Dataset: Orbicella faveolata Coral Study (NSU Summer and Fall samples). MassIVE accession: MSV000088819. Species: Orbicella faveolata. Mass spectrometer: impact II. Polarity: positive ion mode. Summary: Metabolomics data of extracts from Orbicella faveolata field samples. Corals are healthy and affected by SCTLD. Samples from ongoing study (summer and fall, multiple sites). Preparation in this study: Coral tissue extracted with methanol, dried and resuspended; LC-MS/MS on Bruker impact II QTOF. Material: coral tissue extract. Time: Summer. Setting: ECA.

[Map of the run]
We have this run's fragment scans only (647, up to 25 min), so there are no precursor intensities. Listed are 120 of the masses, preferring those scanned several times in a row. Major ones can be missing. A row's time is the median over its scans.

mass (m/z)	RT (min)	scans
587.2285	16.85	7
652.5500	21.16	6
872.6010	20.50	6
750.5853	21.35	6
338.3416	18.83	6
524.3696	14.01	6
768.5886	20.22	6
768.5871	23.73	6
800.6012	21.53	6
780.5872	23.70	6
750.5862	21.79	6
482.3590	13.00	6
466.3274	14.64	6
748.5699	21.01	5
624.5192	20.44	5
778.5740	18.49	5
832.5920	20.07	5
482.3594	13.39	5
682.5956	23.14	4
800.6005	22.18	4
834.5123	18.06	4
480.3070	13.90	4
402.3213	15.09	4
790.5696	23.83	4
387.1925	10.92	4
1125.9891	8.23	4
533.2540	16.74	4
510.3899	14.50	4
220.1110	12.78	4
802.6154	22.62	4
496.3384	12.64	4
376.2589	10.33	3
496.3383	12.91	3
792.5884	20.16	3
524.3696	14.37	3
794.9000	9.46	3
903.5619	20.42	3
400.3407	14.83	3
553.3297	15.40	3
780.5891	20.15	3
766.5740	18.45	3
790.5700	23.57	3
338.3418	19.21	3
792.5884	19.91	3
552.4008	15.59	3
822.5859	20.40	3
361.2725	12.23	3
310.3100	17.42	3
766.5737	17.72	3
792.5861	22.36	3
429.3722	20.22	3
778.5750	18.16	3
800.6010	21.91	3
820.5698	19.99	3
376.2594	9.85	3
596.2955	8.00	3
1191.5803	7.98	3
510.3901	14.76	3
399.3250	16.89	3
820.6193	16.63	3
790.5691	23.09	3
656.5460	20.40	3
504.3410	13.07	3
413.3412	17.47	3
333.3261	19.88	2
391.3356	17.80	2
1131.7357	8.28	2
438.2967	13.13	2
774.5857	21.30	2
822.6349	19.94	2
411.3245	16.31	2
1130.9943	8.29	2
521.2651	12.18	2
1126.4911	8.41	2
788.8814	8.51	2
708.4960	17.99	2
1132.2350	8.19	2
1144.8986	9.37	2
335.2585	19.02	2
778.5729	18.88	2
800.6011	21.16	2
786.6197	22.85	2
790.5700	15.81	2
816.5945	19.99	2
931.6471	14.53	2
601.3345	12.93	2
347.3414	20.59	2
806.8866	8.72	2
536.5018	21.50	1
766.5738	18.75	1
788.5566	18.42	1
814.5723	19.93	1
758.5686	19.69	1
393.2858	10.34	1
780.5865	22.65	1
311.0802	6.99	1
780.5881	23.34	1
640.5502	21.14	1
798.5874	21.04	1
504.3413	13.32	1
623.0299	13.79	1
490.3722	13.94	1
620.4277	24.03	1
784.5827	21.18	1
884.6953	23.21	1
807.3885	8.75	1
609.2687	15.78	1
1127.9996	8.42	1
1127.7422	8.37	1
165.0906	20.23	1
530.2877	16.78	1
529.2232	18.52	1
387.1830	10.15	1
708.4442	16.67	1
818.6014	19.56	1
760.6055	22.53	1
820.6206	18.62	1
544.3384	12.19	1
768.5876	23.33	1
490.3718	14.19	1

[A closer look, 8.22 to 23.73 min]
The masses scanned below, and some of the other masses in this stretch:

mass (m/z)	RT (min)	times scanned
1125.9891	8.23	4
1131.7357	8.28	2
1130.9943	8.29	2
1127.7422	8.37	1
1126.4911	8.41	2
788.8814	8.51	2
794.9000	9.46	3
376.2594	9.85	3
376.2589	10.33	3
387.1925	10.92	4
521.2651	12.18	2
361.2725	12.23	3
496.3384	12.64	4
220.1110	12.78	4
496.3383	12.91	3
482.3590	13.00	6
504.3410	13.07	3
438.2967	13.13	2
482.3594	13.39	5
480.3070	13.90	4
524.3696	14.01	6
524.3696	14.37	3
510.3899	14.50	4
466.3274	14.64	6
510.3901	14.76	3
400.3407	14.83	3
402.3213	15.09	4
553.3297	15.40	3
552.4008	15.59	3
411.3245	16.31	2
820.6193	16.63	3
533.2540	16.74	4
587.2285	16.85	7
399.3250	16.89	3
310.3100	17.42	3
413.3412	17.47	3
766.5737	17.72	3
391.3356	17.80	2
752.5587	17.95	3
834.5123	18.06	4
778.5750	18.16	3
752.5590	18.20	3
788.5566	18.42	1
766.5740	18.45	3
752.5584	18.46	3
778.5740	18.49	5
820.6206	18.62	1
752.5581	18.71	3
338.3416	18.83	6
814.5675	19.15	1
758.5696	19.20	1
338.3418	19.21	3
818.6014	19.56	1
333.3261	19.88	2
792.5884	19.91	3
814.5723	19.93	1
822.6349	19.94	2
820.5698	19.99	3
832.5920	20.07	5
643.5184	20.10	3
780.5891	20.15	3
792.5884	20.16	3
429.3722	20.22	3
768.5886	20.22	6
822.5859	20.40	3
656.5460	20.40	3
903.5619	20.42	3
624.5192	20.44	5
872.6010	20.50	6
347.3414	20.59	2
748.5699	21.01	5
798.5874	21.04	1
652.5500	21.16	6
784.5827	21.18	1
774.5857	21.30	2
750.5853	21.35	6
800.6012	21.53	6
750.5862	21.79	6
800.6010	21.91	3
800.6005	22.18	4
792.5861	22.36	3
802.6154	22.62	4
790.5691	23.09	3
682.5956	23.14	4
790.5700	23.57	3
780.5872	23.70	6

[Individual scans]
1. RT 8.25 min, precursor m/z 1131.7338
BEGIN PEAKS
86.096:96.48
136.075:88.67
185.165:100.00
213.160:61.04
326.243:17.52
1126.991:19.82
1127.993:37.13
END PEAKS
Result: Small ions: 136.075 C8H10NO+, 86.096 C5H12N+.

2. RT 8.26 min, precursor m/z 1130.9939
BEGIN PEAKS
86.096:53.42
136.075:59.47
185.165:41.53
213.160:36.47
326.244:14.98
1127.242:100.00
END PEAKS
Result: Small ions: 136.075 C8H10NO+, 86.096 C5H12N+.

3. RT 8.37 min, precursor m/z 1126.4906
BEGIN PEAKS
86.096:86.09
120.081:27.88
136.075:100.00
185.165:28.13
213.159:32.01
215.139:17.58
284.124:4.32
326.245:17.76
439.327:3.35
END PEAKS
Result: Small ions: 136.075 C8H10NO+, 120.081 C8H10N+, 86.096 C5H12N+.

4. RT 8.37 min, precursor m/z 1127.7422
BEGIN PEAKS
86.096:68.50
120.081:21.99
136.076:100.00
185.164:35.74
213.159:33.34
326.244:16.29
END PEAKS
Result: Small ions: 136.076 C8H10NO+, 120.081 C8H10N+, 86.096 C5H12N+.

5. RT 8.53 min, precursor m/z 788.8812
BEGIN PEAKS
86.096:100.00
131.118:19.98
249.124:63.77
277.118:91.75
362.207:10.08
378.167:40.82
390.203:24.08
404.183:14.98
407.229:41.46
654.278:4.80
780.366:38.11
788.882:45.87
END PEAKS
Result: Small ions: 131.118 C6H15N2O+, 86.096 C5H12N+.

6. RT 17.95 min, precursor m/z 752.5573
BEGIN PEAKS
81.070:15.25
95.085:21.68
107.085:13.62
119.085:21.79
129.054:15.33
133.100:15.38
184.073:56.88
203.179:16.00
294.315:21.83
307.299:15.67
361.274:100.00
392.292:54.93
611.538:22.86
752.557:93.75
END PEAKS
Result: The ion is C43H79NO7P+. (p = 1.00). Class: Glycerophospholipids.
Peaks: 81.070: C6H9+ | 95.085: C7H11+ | 107.085: C8H11+ | 119.085: C9H11+ | 129.054: C6H9O3+ | 133.100: C10H13+ | 203.179: C15H23+ | 294.315: C20H40N+ | 307.299: C21H39O+ | 611.538: C41H71O3+ | 752.557: C43H79NO7P+ precursor

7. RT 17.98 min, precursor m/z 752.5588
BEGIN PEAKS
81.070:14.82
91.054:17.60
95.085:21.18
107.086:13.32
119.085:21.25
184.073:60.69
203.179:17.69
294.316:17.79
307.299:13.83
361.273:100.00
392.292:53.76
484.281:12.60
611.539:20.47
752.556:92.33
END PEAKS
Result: The ion is C43H79NO7P+. (p = 1.00). Class: Glycerophospholipids.
Peaks: 81.070: C6H9+ | 91.054: C7H7+ | 95.085: C7H11+ | 107.086: C8H11+ | 119.085: C9H11+ | 203.179: C15H23+ | 307.299: C21H39O+ | 361.273: C23H37O3+ | 484.281: C25H43NO6P+ | 611.539: C41H71O3+ | 752.556: C43H79NO7P+ precursor

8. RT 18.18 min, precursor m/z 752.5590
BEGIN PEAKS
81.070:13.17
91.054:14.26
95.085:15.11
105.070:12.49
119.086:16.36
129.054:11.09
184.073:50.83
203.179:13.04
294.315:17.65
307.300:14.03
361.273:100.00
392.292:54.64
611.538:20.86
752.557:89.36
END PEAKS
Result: The ion is C43H79NO7P+. (p = 1.00). Class: Glycerophospholipids.
Peaks: 81.070: C6H9+ | 91.054: C7H7+ | 95.085: C7H11+ | 105.070: C8H9+ | 119.086: C9H11+ | 129.054: C6H9O3+ | 203.179: C15H23+ | 294.315: C20H40N+ | 361.273: C23H37O3+ | 611.538: C41H71O3+ | 752.557: C43H79NO7P+ precursor

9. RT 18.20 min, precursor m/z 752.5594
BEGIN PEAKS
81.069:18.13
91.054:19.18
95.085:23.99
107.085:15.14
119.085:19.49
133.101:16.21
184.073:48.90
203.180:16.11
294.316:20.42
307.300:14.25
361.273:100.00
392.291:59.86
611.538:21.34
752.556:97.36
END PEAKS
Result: The ion is C43H79NO7P+. (p = 1.00). Class: Glycerophospholipids.
Peaks: 81.069: C6H9+ | 91.054: C7H7+ | 95.085: C7H11+ | 107.085: C8H11+ | 119.085: C9H11+ | 133.101: C10H13+ | 203.180: C15H23+ | 361.273: C23H37O3+ | 611.538: C41H71O3+ | 752.556: C43H79NO7P+ precursor

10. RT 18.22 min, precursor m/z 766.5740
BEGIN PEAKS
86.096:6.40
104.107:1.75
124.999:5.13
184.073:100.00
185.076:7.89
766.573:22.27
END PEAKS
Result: ether phosphatidylcholine; PC O-36:5; C44H80NO7P; [M+H]+.
Peaks: 86.096: C5H12N+ | 124.999: C2H6O4P+ | 766.573: C44H81NO7P+ precursor

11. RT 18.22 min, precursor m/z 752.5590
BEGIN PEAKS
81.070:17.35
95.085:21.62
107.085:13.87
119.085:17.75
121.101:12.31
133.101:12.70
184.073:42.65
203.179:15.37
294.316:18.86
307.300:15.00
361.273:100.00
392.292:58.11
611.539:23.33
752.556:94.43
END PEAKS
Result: The ion is C43H79NO7P+. (p = 1.00). Class: Glycerophospholipids.
Peaks: 81.070: C6H9+ | 95.085: C7H11+ | 107.085: C8H11+ | 119.085: C9H11+ | 121.101: C9H13+ | 133.101: C10H13+ | 203.179: C15H23+ | 361.273: C23H37O3+ | 611.539: C41H71O3+ | 752.556: C43H79NO7P+ precursor

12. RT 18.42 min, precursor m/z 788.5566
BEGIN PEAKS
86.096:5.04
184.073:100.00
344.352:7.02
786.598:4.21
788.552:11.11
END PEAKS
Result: Comes out with scan 10, and the two masses fit one molecule, C44H80NO7P, as [M+H]+ there and [M+Na]+ here. Going by this scan only: Ion formula probably C46H79NO7P+. A better scan would help confirm this. (p = 0.68).
Peaks: 86.096: C5H12N+ | 344.352: C21H46NO2+ | 788.552: C46H79NO7P+ precursor

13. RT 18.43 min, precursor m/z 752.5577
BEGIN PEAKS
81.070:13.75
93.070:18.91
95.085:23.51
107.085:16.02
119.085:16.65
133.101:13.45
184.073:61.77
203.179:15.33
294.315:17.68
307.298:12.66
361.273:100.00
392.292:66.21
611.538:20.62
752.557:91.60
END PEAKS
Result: The ion is C43H79NO7P+. (p = 1.00). Class: Glycerophospholipids.
Peaks: 81.070: C6H9+ | 93.070: C7H9+ | 95.085: C7H11+ | 107.085: C8H11+ | 119.085: C9H11+ | 133.101: C10H13+ | 203.179: C15H23+ | 294.315: C20H40N+ | 307.298: C21H39O+ | 361.273: C23H37O3+ | 611.538: C41H71O3+ | 752.557: C43H79NO7P+ precursor

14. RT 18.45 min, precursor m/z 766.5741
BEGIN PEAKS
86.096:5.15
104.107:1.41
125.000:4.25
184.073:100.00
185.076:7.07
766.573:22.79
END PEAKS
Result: ether phosphatidylcholine; PC O-36:5; C44H80NO7P; [M+H]+. Sum composition; the individual chains are not resolved.
Peaks: 86.096: C5H12N+ | 125.000: C2H6O4P+ | 766.573: C44H81NO7P+ precursor

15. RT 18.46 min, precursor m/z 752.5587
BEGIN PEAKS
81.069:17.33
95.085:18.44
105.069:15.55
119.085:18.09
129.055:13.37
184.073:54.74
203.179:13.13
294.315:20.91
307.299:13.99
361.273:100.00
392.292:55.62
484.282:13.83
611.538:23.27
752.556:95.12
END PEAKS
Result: The ion is C43H79NO7P+. (p = 1.00). Class: Glycerophospholipids.
Peaks: 81.069: C6H9+ | 95.085: C7H11+ | 105.069: C8H9+ | 119.085: C9H11+ | 129.055: C6H9O3+ | 203.179: C15H23+ | 294.315: C20H40N+ | 307.299: C21H39O+ | 361.273: C23H37O3+ | 484.282: C25H43NO6P+ | 611.538: C41H71O3+ | 752.556: C43H79NO7P+ precursor

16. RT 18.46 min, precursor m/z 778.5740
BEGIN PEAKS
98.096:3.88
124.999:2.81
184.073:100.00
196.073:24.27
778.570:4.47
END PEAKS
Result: Ion formula probably C45H81NO7P+.
Peaks: 196.073: C6H15NO4P+ | 778.570: C45H81NO7P+ precursor

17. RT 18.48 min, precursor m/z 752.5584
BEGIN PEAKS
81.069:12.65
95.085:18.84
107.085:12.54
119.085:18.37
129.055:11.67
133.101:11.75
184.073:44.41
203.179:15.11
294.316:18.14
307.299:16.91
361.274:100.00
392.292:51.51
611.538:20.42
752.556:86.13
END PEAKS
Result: The ion is C43H79NO7P+. (p = 1.00). Class: Glycerophospholipids.
Peaks: 81.069: C6H9+ | 95.085: C7H11+ | 107.085: C8H11+ | 119.085: C9H11+ | 129.055: C6H9O3+ | 133.101: C10H13+ | 203.179: C15H23+ | 307.299: C21H39O+ | 361.274: C23H37O3+ | 611.538: C41H71O3+ | 752.556: C43H79NO7P+ precursor

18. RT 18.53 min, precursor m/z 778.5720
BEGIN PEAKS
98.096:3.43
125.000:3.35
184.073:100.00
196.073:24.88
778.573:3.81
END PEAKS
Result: Ion formula probably C45H81NO7P+.
Peaks: 196.073: C6H15NO4P+ | 778.573: C45H81NO7P+ precursor

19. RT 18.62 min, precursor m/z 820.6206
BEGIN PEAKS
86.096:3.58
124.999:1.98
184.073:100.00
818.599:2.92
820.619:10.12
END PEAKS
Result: Ion C48H87NO7P+, likely [M+H]+ of C48H86NO7P; structure open. (p = 0.88) Class: Glycerophospholipids.

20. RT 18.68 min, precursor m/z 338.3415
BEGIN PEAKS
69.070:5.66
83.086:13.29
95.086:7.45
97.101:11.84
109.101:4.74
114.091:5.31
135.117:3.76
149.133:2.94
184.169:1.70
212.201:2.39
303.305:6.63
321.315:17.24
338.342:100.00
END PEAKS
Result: [M+H]+ of C22H43NO. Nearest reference: FA 22:1 amide; the fit is partial. Compound class: fatty acid amide.
Peaks: 69.070: C5H9+ | 83.086: C6H11+ | 95.086: C7H11+ | 97.101: C7H13+ | 109.101: C8H13+ | 114.091: C6H12NO+ | 135.117: C10H15+ | 321.315: C22H41O+ | 338.342: C22H44NO+ precursor

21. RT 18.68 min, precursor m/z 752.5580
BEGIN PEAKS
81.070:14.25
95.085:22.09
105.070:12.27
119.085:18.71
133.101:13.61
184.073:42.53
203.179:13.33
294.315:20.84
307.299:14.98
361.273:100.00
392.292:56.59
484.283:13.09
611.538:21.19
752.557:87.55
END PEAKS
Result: The ion is C43H79NO7P+. (p = 1.00). Class: Glycerophospholipids.
Peaks: 81.070: C6H9+ | 95.085: C7H11+ | 105.070: C8H9+ | 119.085: C9H11+ | 133.101: C10H13+ | 203.179: C15H23+ | 294.315: C20H40N+ | 307.299: C21H39O+ | 361.273: C23H37O3+ | 611.538: C41H71O3+ | 752.557: C43H79NO7P+ precursor

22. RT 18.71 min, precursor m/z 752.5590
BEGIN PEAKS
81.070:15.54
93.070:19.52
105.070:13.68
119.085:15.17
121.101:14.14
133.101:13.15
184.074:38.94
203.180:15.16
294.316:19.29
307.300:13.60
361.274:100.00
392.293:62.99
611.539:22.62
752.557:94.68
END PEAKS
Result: The ion is C43H79NO7P+. (p = 1.00). Class: Glycerophospholipids.
Peaks: 81.070: C6H9+ | 93.070: C7H9+ | 105.070: C8H9+ | 119.085: C9H11+ | 121.101: C9H13+ | 133.101: C10H13+ | 203.180: C15H23+ | 392.293: C27H38NO+ | 611.539: C41H71O3+ | 752.557: C43H79NO7P+ precursor

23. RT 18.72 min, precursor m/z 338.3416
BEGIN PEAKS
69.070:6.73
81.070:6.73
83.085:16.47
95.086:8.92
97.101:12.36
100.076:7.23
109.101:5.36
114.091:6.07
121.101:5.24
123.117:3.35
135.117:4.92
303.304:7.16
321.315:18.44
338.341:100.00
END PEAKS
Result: Tentative: FA 22:1 amide (C22H43NO, [M+H]+). Belongs to fatty acid amide.
Peaks: 69.070: C5H9+ | 81.070: C6H9+ | 83.085: C6H11+ | 95.086: C7H11+ | 97.101: C7H13+ | 100.076: C5H10NO+ | 109.101: C8H13+ | 114.091: C6H12NO+ | 121.101: C9H13+ | 123.117: C9H15+ | 135.117: C10H15+ | 303.304: C22H39+ | 321.315: C22H41O+ | 338.341: C22H44NO+ precursor

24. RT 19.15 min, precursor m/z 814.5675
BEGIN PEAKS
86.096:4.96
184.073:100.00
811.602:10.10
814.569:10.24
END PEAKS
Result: Ion formula probably C46H82NNaO7P+. (p = 0.82). Class: Glycerophospholipids. Another ion of the same compound would help confirm this.
Peaks: 86.096: C5H12N+ | 814.569: C46H82NNaO7P+ precursor

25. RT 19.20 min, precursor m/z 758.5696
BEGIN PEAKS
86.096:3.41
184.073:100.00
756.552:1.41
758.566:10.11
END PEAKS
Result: Ion formula probably C42H81NO8P+. (p = 0.55)

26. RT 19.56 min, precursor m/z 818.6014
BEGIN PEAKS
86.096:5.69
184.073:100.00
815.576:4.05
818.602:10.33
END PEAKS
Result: Ion C48H85NO7P+, likely [M+H]+ of C48H84NO7P; structure open. (p = 0.82). Class: Glycerophospholipids.
Peaks: 86.096: C5H12N+ | 818.602: C48H85NO7P+ precursor

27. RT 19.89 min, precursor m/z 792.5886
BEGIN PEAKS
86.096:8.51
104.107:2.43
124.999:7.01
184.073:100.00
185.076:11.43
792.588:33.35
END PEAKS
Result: ether phosphatidylcholine; PC O-38:6; C46H82NO7P; [M+H]+.
Peaks: 86.096: C5H12N+ | 124.999: C2H6O4P+ | 792.588: C46H83NO7P+ precursor

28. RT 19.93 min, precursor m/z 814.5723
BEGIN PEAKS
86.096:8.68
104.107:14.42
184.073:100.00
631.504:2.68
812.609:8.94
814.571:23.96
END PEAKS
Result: Comes out with scan 27, and together they fit one molecule, C46H82NO7P, as [M+H]+ there and [M+Na]+ here. Going by this scan only: Probably LPC 40:9, C48H80NO7P, as [M+H]+. A better scan would help confirm this. (p = 0.77).
Peaks: 86.096: C5H12N+ | 104.107: C5H14NO+ | 814.571: C48H81NO7P+ precursor

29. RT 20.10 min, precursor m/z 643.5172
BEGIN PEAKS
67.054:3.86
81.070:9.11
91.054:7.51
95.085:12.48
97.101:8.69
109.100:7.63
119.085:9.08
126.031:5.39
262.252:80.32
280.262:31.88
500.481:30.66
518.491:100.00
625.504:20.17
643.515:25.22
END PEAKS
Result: Ion C36H72N2O5P+, likely [M+H]+ of C36H71N2O5P; structure open. (p = 0.73).
Ranked candidates for C36H71N2O5P [M+H]+: 0.57 CCCCCCCCCC=CCCC=CC(O)C(COP(=O)(O)CCN)NC(=O)CCCCCCCCCCCCCCC | 0.43 something else
Peaks: 81.070: C6H9+ | 91.054: C7H7+ | 95.085: C7H11+ | 97.101: C7H13+ | 109.100: C8H13+ | 119.085: C9H11+ | 126.031: C2H9NO3P+ | 262.252: C18H32N+ | 280.262: C18H34NO+ | 500.481: C34H62NO+ | 518.491: C34H64NO2+ | 625.504: C36H70N2O4P+ | 643.515: C36H72N2O5P+ precursor

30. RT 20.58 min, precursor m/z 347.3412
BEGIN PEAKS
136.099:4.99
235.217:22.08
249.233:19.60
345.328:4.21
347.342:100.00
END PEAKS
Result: Ion formula probably C23H43N2+. A better scan would help confirm this.

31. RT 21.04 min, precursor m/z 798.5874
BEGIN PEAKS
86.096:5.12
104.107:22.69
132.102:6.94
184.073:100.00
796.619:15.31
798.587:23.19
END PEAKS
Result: Small ions: 132.102 C6H14NO2+, 104.107 C5H14NO+, 86.096 C5H12N+.

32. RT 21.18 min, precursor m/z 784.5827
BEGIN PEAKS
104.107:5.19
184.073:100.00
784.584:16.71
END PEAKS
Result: Ion C44H83NO8P+, likely [M+H]+ of C44H82NO8P; structure open. (p = 0.86). Class: Glycerophospholipids. A better scan would help confirm this.
Peaks: 104.107: C5H14NO+ | 784.584: C44H83NO8P+ precursor

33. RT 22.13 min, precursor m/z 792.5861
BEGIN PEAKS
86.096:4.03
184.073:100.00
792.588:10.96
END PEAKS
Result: Probably PC O-38:6, C46H82NO7P, as [M+H]+. (p = 0.80).
Peaks: 86.096: C5H12N+ | 792.588: C46H83NO7P+ precursor

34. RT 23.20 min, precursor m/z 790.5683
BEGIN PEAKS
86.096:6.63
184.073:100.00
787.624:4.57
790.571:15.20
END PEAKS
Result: Ion formula probably C46H81NO7P+. A better scan would help confirm this. (p = 0.53).
Peaks: 86.096: C5H12N+ | 790.571: C46H81NO7P+ precursor

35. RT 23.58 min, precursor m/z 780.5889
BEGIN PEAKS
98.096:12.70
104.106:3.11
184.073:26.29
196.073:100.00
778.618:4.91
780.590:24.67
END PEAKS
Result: Ion formula probably C45H83NO7P+.
Peaks: 98.096: C6H12N+ | 196.073: C6H15NO4P+ | 780.590: C45H83NO7P+ precursor

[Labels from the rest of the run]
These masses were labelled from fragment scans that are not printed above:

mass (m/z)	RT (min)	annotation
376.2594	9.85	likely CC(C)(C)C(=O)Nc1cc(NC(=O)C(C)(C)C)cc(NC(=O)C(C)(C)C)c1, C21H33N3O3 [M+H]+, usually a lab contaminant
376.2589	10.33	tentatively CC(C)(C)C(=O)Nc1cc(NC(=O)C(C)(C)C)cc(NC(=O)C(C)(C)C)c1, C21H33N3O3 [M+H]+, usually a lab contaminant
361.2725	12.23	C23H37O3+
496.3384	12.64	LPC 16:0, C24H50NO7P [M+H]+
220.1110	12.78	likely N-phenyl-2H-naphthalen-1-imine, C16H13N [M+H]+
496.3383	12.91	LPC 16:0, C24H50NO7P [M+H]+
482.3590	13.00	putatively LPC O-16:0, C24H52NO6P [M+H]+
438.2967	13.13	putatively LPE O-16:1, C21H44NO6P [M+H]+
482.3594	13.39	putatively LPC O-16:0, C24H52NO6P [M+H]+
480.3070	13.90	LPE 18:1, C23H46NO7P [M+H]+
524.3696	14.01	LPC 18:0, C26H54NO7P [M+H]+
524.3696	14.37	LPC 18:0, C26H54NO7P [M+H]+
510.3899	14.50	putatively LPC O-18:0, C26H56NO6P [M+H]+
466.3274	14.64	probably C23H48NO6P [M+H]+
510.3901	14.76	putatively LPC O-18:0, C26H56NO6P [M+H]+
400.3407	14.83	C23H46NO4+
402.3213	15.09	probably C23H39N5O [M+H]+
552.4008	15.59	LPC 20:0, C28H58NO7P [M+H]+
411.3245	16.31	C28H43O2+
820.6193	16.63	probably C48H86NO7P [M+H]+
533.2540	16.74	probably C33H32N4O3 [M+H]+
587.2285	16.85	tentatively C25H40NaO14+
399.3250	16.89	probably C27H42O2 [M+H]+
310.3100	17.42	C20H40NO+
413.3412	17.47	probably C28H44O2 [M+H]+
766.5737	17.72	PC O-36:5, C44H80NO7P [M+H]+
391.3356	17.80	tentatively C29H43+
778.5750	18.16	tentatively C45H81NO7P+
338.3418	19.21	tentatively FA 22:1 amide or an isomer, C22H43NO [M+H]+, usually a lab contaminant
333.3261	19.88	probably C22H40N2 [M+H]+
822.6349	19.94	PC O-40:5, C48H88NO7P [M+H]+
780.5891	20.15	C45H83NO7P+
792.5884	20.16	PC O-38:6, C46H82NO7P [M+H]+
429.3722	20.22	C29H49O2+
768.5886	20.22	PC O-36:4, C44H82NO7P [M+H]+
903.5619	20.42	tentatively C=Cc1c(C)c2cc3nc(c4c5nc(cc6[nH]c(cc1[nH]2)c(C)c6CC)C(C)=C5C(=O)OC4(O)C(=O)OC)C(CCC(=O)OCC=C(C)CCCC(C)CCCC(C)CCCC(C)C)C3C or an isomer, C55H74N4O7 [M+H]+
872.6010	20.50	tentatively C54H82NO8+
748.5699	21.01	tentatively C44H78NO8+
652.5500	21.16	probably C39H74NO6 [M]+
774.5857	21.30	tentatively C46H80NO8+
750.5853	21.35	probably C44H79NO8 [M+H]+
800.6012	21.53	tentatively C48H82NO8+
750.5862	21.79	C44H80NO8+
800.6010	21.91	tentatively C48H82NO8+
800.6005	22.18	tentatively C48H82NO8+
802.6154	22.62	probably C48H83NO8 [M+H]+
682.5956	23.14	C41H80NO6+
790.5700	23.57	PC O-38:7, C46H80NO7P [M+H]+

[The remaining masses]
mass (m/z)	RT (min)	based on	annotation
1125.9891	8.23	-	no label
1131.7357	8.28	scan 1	no label
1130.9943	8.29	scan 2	no label
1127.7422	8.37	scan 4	no label
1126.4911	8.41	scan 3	no label
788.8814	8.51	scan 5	no label
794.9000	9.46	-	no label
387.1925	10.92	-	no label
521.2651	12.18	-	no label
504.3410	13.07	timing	probably [M+Na]+ of the molecule that gives 482.3590 (putatively LPC O-16:0)
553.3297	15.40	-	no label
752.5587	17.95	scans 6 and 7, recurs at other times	C43H79NO7P+ (perhaps background, or a peak's tail)
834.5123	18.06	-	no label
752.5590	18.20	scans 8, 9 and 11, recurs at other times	C43H79NO7P+ (perhaps background, or a peak's tail)
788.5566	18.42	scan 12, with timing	tentatively C46H79NO7P+, though it may just be [M+Na]+ of the molecule that gives 766.5740 (PC O-36:5)
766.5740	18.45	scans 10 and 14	PC O-36:5, C44H80NO7P [M+H]+
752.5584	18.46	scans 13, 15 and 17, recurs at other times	C43H79NO7P+ (perhaps background, or a peak's tail)
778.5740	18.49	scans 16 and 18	tentatively C45H81NO7P+
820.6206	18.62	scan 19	probably C48H86NO7P [M+H]+
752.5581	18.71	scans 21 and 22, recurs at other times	C43H79NO7P+ (perhaps background, or a peak's tail)
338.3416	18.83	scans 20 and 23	tentatively FA 22:1 amide or an isomer, C22H43NO [M+H]+, usually a lab contaminant
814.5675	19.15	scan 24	tentatively C46H82NNaO7P+
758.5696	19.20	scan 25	tentatively C42H81NO8P+
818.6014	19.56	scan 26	probably C48H84NO7P [M+H]+
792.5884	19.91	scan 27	PC O-38:6, C46H82NO7P [M+H]+
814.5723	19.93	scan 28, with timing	likely LPC 40:9, C48H80NO7P [M+H]+, though it may just be [M+Na]+ of the molecule that gives 792.5884 (PC O-38:6)
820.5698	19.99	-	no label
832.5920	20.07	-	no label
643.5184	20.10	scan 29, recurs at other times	probably C36H71N2O5P [M+H]+ (perhaps background, or a peak's tail)
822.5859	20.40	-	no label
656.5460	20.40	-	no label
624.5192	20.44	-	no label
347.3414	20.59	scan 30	tentatively C23H43N2+
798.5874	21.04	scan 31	no label
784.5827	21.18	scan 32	probably C44H82NO8P [M+H]+
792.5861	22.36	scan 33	likely PC O-38:6, C46H82NO7P [M+H]+
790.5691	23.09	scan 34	tentatively C46H81NO7P+
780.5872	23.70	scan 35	tentatively C45H83NO7P+

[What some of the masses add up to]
- At 13.00 min, 2 masses probably come from one molecule, putatively LPC O-16:0 (C24H52NO6P): 482.3590 [M+H]+ and 504.3410 [M+Na]+.